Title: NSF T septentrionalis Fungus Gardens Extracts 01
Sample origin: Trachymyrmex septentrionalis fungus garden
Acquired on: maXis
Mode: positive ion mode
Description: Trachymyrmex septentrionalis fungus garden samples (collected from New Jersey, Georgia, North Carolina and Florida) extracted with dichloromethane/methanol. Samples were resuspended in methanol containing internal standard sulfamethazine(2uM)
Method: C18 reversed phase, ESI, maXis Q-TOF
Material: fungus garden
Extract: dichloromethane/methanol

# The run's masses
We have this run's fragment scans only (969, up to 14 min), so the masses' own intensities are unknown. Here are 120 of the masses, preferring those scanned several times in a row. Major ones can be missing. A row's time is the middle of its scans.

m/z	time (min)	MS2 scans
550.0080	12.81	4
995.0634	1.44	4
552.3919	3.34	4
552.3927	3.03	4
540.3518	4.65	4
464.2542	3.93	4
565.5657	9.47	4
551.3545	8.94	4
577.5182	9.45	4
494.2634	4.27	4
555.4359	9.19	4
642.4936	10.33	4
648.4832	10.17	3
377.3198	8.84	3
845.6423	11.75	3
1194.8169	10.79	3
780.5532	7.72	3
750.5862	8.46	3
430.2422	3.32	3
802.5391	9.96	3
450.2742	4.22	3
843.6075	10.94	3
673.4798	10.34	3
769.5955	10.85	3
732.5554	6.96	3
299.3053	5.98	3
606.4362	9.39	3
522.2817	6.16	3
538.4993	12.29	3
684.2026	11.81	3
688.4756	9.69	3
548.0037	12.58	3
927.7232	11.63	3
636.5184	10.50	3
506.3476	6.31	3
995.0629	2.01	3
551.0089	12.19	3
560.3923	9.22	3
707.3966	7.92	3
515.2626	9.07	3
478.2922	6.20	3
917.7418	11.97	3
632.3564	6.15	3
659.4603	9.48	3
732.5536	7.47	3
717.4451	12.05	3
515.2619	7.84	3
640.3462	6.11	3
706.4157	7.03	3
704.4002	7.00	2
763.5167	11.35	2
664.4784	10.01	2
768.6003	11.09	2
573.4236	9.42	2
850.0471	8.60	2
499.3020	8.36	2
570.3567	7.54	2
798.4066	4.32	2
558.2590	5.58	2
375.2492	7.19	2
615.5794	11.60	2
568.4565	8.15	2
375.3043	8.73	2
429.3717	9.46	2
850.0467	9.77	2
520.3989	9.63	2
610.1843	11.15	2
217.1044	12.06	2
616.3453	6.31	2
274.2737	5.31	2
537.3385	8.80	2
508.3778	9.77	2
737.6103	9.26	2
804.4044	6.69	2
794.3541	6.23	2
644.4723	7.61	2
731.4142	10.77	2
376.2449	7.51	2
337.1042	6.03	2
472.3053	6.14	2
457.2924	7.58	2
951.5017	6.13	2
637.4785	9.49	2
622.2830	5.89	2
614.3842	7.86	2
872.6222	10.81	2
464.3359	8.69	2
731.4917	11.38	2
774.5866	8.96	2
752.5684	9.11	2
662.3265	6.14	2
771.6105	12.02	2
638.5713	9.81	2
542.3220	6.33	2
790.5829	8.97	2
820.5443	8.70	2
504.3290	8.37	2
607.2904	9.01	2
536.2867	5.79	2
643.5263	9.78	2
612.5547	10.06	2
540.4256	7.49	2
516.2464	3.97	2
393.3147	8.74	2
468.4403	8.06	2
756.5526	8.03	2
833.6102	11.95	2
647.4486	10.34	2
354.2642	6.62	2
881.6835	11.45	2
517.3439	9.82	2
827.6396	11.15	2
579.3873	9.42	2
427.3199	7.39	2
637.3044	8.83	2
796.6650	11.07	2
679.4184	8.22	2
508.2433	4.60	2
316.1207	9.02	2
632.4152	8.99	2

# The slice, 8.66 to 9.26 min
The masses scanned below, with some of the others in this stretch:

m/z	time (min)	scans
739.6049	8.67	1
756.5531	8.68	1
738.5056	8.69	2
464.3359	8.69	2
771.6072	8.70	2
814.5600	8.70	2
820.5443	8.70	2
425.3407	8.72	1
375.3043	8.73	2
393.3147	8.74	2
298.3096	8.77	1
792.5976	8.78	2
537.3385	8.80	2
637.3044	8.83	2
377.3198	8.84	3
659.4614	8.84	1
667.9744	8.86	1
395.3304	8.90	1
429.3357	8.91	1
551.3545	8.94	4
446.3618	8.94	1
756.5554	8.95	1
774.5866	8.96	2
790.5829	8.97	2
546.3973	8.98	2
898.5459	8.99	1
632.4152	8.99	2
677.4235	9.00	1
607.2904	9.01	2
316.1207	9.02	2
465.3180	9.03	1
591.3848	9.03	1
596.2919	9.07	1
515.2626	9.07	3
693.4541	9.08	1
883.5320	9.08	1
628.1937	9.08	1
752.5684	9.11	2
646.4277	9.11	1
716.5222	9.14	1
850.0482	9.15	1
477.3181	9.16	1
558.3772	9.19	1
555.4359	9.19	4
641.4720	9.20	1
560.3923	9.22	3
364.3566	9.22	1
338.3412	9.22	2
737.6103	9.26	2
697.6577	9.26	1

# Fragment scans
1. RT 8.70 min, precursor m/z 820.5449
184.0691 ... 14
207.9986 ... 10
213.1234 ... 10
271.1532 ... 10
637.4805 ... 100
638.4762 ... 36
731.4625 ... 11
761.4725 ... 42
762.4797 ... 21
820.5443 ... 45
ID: Likely formula C44H80NO9P ([M+Na]+, ion C44H80NNaO9P+). Class: Glycerophospholipids.
Assigned peaks: 207.9986: C3H8NNaO6P+; 271.1532: C14H23O5+; 731.4625: C40H69NaO8P+ (C4H11NO lost); 761.4725: C41H71NaO9P+ (C3H9N lost); 762.4797: C41H72NaO9P+•; 820.5443: C44H80NNaO9P+ (precursor)

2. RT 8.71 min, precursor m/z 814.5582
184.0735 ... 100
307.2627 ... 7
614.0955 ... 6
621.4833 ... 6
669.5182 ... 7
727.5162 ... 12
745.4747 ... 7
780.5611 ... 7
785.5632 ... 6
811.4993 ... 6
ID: Composition C44H81NO10P+; not identified further. Class: Glycerophospholipids.
Assigned peaks: 184.0735: C5H15NO4P+; 307.2627: C20H35O2+; 621.4833: C34H70O7P+ (C10H11NO3 lost); 669.5182: C39H74O6P+ (C5H7NO4 lost)

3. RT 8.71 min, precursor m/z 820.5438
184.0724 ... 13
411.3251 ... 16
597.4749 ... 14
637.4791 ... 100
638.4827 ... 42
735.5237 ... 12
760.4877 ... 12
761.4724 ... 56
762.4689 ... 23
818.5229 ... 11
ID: Likely formula C44H80NO9P ([M+Na]+, ion C44H80NNaO9P+).
Assigned peaks: 411.3251: C28H43O2+; 760.4877: C41H72NNaO8P+ (C3H8O lost); 761.4724: C41H71NaO9P+ (C3H9N lost); 762.4689: C40H70NNaO9P+ (C4H10 lost)

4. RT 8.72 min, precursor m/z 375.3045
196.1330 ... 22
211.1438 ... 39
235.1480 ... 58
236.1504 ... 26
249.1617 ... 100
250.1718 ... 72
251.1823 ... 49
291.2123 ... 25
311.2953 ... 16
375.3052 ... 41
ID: Ion formula probably C28H39+. This scan alone may not settle the call. Some main peaks are unassigned, so the spectrum may be mixed.

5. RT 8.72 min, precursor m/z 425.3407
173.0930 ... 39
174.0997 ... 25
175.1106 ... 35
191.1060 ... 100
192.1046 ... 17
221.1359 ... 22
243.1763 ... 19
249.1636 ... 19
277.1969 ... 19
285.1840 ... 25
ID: Composition C29H45O2+; not identified further.

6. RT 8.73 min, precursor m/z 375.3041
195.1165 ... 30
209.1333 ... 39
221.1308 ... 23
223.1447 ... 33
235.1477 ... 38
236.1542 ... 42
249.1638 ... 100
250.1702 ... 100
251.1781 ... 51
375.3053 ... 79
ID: Ion formula probably C28H39+. This scan alone may not settle the call.
Assigned peaks: 195.1165: C15H15+ (C13H24 lost); 235.1477: C18H19+ (C10H20 lost); 249.1638: C19H21+ (C9H18 lost); 250.1702: C19H22+•; 251.1781: C19H23+ (C9H16 lost); 375.3053: C28H39+ (precursor)

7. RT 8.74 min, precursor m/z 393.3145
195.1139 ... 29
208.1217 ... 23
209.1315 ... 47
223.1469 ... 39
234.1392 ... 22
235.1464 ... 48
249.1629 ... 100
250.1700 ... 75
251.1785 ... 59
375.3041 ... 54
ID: Ion formula probably C28H41O+.
Assigned peaks: 209.1315: C16H17+ (C12H24O lost); 223.1469: C17H19+ (C11H22O lost); 234.1392: C18H18+•; 249.1629: C19H21+ (C9H20O lost); 251.1785: C19H23+ (C9H18O lost); 375.3041: C28H39+ (H2O lost)

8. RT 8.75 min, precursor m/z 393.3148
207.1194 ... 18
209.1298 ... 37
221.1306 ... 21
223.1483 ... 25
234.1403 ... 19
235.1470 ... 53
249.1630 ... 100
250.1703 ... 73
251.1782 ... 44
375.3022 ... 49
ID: Ion formula probably C28H41O+.
Assigned peaks: 223.1483: C17H19+ (C11H22O lost); 234.1403: C18H18+•; 235.1470: C18H19+ (C10H22O lost); 249.1630: C19H21+ (C9H20O lost); 250.1703: C19H22+•; 251.1782: C19H23+ (C9H18O lost)

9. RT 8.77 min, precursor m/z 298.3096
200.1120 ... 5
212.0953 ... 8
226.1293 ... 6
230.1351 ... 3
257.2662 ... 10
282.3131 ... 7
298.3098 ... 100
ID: Ion formula probably C19H40NO+.

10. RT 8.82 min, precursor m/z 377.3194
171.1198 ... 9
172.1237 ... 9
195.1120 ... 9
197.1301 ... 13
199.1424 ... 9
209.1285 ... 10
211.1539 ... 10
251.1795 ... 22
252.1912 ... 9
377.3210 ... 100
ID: Ion formula probably C28H41+. This scan alone may not settle the call.

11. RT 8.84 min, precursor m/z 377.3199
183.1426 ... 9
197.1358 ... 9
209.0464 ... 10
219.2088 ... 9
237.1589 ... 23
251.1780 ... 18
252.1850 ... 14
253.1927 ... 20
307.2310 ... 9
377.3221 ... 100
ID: Ion formula probably C28H41+. This scan alone may not settle the call.

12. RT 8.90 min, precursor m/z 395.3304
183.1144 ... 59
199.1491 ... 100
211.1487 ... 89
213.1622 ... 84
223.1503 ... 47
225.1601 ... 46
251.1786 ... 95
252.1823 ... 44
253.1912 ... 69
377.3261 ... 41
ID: Ion formula probably C28H43O+. This scan alone may not settle the call. Some main peaks are unassigned, so the spectrum may be mixed.

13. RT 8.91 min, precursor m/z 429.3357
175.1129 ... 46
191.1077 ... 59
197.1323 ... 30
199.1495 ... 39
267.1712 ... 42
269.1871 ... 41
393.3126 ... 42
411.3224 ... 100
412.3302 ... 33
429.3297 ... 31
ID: Ion formula probably C28H45O3+.

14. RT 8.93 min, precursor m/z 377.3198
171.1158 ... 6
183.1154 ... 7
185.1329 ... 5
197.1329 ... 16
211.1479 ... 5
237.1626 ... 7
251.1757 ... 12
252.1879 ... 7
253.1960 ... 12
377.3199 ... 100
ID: Ion formula probably C28H41+. This scan alone may not settle the call.

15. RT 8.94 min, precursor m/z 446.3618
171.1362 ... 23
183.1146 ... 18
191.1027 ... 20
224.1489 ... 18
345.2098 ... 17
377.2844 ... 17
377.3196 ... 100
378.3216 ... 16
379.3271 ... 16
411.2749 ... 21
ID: Composition C28H48NO3+; not identified further. Some main peaks are unassigned, so the spectrum may be mixed.

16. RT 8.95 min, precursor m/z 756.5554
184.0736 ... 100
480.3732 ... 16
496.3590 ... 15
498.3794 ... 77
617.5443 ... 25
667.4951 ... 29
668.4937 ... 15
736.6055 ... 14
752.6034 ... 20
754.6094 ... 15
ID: Lipid: PC 34:3 (C42H78NO8P, [M+H]+).
Assigned peaks: 184.0736: C5H15NO4P+; 480.3732: C29H53O3P+•; 667.4951: C38H70NO6P+•; 668.4937: C42H69O4P+•

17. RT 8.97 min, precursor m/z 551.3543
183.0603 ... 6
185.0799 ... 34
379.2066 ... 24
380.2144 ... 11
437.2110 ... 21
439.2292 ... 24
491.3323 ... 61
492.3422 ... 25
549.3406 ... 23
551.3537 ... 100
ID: Ion formula probably C29H52NaO8+. This scan alone may not settle the call.
Assigned peaks: 185.0799: C9H13O4+; 439.2292: C21H36NaO8+ (C8H16 lost); 491.3323: C27H48NaO6+ (C2H4O2 lost); 551.3537: C29H52NaO8+ (precursor)

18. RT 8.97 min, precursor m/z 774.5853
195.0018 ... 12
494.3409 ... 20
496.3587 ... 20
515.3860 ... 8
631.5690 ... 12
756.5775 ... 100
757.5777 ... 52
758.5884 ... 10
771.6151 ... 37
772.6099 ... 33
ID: Ion formula probably C44H81NNaO8+. This ion alone may not settle the call.

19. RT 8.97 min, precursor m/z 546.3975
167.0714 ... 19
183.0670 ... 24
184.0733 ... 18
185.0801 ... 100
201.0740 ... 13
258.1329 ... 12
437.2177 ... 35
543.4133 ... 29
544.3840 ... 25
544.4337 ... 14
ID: Ion formula probably C29H56NO8+. This ion alone may not settle the call.
Assigned peaks: 183.0670: C12H9NO+•; 185.0801: C9H13O4+; 258.1329: C12H20NO5+

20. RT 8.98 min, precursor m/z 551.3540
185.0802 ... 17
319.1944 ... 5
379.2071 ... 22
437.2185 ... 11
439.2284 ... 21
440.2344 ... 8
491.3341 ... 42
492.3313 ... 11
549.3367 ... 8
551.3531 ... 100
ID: Likely formula C29H52O8 ([M+Na]+, ion C29H52NaO8+).
Assigned peaks: 185.0802: C9H13O4+; 379.2071: C19H32NaO6+ (C10H20O2 lost); 439.2284: C21H36NaO8+ (C8H16 lost); 491.3341: C27H48NaO6+ (C2H4O2 lost); 551.3531: C29H52NaO8+ (precursor)

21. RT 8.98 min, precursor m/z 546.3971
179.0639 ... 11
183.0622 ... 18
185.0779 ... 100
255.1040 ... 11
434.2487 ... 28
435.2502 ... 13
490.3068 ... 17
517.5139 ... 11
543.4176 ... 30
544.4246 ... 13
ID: Elutes with scan 20, and the two masses fit one molecule, C29H52O8, as [M+Na]+ there and [M+NH4]+ here. That would make the ion C29H56NO8+.

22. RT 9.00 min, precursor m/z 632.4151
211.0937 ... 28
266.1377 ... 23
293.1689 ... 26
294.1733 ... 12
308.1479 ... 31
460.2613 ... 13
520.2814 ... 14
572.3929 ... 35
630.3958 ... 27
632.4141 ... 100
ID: Ion formula probably C36H58NO8+. This scan alone may not settle the call.

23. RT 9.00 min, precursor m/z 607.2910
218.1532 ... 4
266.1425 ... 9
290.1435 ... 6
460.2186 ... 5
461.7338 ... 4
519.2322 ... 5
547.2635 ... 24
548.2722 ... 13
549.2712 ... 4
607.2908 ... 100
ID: Ion formula probably C36H39N4O5+. This scan alone may not settle the call.

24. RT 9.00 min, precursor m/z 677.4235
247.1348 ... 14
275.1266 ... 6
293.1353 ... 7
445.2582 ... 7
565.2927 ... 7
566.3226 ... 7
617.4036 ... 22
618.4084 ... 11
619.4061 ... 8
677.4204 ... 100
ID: Ion formula probably C36H62NaO10+. This scan alone may not settle the call.

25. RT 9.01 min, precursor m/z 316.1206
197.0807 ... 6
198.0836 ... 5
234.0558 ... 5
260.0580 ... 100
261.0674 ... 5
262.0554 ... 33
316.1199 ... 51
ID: [M+H]+ of C17H18ClN3O, probably Bumetrizole, Cc1cc(-n2nc3ccc(Cl)cc3n2)c(O)c(C(C)(C)C)c1. Class: Azoles. This scan alone may not settle the call.
Assigned peaks: 260.0580: C13H11ClN3O+ (C4H8 lost); 316.1199: C17H19ClN3O+ (precursor)
Possible structures for C17H18ClN3O [M+H]+ (probability): Bumetrizole, Cc1cc(-n2nc3ccc(Cl)cc3n2)c(O)c(C(C)(C)C)c1, p=81%; not listed, p=19%

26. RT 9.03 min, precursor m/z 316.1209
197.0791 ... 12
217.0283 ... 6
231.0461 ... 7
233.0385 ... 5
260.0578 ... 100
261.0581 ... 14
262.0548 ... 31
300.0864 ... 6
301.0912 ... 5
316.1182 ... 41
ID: [M+H]+ of C17H18ClN3O; best candidate, uncertain: Bumetrizole, Cc1cc(-n2nc3ccc(Cl)cc3n2)c(O)c(C(C)(C)C)c1. This scan alone may not settle the call.
Assigned peaks: 260.0578: C13H11ClN3O+ (C4H8 lost); 316.1182: C17H19ClN3O+ (precursor)
Possible structures for C17H18ClN3O [M+H]+ (probability): Bumetrizole, Cc1cc(-n2nc3ccc(Cl)cc3n2)c(O)c(C(C)(C)C)c1, p=58%; not listed, p=42%

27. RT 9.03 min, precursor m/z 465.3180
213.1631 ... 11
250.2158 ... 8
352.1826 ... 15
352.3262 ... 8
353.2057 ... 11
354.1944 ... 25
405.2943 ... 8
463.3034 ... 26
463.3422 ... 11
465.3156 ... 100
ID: Ion formula probably C25H46NaO6+. This scan alone may not settle the call.

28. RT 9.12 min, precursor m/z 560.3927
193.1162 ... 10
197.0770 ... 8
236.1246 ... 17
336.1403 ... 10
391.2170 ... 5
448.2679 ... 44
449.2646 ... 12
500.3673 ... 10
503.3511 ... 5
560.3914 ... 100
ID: Likely formula C31H55NO6 ([M+Na]+, ion C31H55NNaO6+). This scan alone may not settle the call.
Assigned peaks: 236.1246: C11H19NNaO3+; 336.1403: C15H23NNaO6+; 448.2679: C23H39NNaO6+ (C8H16 lost); 560.3914: C31H55NNaO6+ (precursor)

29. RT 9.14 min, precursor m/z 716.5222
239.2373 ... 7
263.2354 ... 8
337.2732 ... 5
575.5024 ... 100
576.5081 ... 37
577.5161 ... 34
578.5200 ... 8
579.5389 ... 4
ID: [M+H]+ of PE 34:2, C39H74NO8P (rule-based lipid annotation).
Assigned peaks: 239.2373: C16H31O+; 337.2732: C21H37O3+; 575.5024: C37H67O4+ (C2H8NO4P lost); 577.5161: C37H69O4+ (C2H6NO4P lost)

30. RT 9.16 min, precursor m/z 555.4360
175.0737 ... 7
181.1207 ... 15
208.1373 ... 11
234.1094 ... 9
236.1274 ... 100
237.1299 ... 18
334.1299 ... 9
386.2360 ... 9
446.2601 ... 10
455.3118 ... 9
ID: Appears at about the same time as scan 28, and the two masses fit one molecule, C31H55NO6, as [M+Na]+ there and [M+NH4]+ here. The ion is then C31H59N2O6+.
Assigned peaks: 236.1274: C13H18NO3+; 455.3118: C24H43N2O6+ (C7H16 lost)

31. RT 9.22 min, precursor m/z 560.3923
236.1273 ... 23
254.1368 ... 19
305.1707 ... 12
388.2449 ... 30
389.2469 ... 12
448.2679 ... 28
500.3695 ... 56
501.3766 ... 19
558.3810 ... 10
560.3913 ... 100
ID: Likely formula C31H55NO6 ([M+Na]+, ion C31H55NNaO6+).
Assigned peaks: 236.1273: C13H18NO3+; 254.1368: C11H21NNaO4+; 305.1707: C16H26NaO4+; 388.2449: C21H35NNaO4+ (C10H20O2 lost); 448.2679: C23H39NNaO6+ (C8H16 lost); 500.3695: C29H51NNaO4+ (C2H4O2 lost); 501.3766: C29H52NNaO4+•; 560.3913: C31H55NNaO6+ (precursor)

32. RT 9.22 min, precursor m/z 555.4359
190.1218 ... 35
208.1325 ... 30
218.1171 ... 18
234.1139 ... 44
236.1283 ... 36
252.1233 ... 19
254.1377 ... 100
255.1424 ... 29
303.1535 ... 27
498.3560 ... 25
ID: Comes out with scan 28, and the two masses fit one molecule, C31H55NO6, as [M+Na]+ there and [M+NH4]+ here. So this ion is probably C31H59N2O6+.
Assigned peaks: 190.1218: C12H16NO+; 208.1325: C12H18NO2+; 218.1171: C13H16NO2+; 236.1283: C13H18NO3+; 252.1233: C13H18NO4+; 254.1377: C13H20NO4+; 303.1535: C13H23N2O6+

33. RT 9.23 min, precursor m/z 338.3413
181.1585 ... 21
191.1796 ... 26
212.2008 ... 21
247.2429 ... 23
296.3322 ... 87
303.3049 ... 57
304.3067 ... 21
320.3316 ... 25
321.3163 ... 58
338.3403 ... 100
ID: Tentatively the lipid FA 22:1 amide (C22H43NO, [M+H]+).
Assigned peaks: 181.1585: C12H21O+ (C10H23N lost); 212.2008: C13H26NO+ (C9H18 lost); 296.3322: C20H42N+ (C2H2O lost); 303.3049: C22H39+ (H2O + NH3 lost); 320.3316: C22H42N+ (H2O lost); 321.3163: C22H41O+ (NH3 lost); 338.3403: C22H44NO+ (precursor)

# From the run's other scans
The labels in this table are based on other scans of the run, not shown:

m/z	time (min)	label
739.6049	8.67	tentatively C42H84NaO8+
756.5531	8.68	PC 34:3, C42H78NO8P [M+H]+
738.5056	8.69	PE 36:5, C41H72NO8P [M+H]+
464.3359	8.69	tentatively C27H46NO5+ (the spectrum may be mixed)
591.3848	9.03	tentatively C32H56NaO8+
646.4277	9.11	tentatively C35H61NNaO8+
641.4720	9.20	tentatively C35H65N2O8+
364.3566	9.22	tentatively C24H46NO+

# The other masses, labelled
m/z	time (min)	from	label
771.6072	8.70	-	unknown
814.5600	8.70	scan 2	C44H81NO10P+
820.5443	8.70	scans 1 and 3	probably C44H80NO9P [M+Na]+
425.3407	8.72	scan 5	probably C29H45O2+
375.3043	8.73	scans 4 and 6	tentatively C28H39+ (the spectrum may be mixed)
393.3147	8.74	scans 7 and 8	tentatively C28H41O+
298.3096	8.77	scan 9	tentatively C19H40NO+
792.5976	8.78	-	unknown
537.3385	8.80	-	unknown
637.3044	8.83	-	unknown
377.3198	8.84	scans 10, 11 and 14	tentatively C28H41+
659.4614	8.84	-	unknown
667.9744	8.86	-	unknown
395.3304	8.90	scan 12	tentatively C28H43O+ (the spectrum may be mixed)
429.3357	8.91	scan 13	tentatively C28H45O3+
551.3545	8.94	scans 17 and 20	probably C29H52O8 [M+Na]+
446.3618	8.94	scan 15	probably C28H48NO3+ (the spectrum may be mixed)
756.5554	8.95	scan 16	PC 34:3, C42H78NO8P [M+H]+
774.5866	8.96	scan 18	tentatively C44H81NNaO8+
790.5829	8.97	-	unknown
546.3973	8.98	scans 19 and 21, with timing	probably [M+NH4]+ of the molecule that gives 551.3545 (C29H52O8)
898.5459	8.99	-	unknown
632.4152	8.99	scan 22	tentatively C36H58NO8+
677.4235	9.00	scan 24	tentatively C36H62NaO10+
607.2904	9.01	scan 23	tentatively C36H39N4O5+
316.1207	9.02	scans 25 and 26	likely Bumetrizole, C17H18ClN3O [M+H]+, usually a lab contaminant
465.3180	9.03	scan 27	tentatively C25H46NaO6+
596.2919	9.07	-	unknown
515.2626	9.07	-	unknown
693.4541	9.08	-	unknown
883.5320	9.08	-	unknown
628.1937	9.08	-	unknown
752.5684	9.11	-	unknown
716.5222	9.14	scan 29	PE 34:2, C39H74NO8P [M+H]+
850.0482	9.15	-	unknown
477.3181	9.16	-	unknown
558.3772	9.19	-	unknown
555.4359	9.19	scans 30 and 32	probably C31H55NO6 [M+NH4]+
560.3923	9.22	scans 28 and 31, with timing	probably [M+Na]+ of the molecule that gives 555.4359 (C31H55NO6)
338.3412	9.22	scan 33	tentatively FA 22:1 amide, C22H43NO [M+H]+, usually a lab contaminant
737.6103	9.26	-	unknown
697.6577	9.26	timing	probably [2M+Na]+ of the molecule that gives 338.3412 (tentatively FA 22:1 amide), usually a lab contaminant

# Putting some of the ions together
- At 8.94 min, 2 masses probably come from one molecule, C29H52O8: 551.3545 [M+Na]+ and 546.3973 [M+NH4]+.
- At 9.19 min, 2 masses probably come from one molecule, C31H55NO6: 555.4359 [M+NH4]+ and 560.3923 [M+Na]+.
- At 9.22 min, 2 masses probably come from one molecule, tentatively FA 22:1 amide (C22H43NO), usually a lab contaminant: 338.3412 [M+H]+ and 697.6577 [2M+Na]+.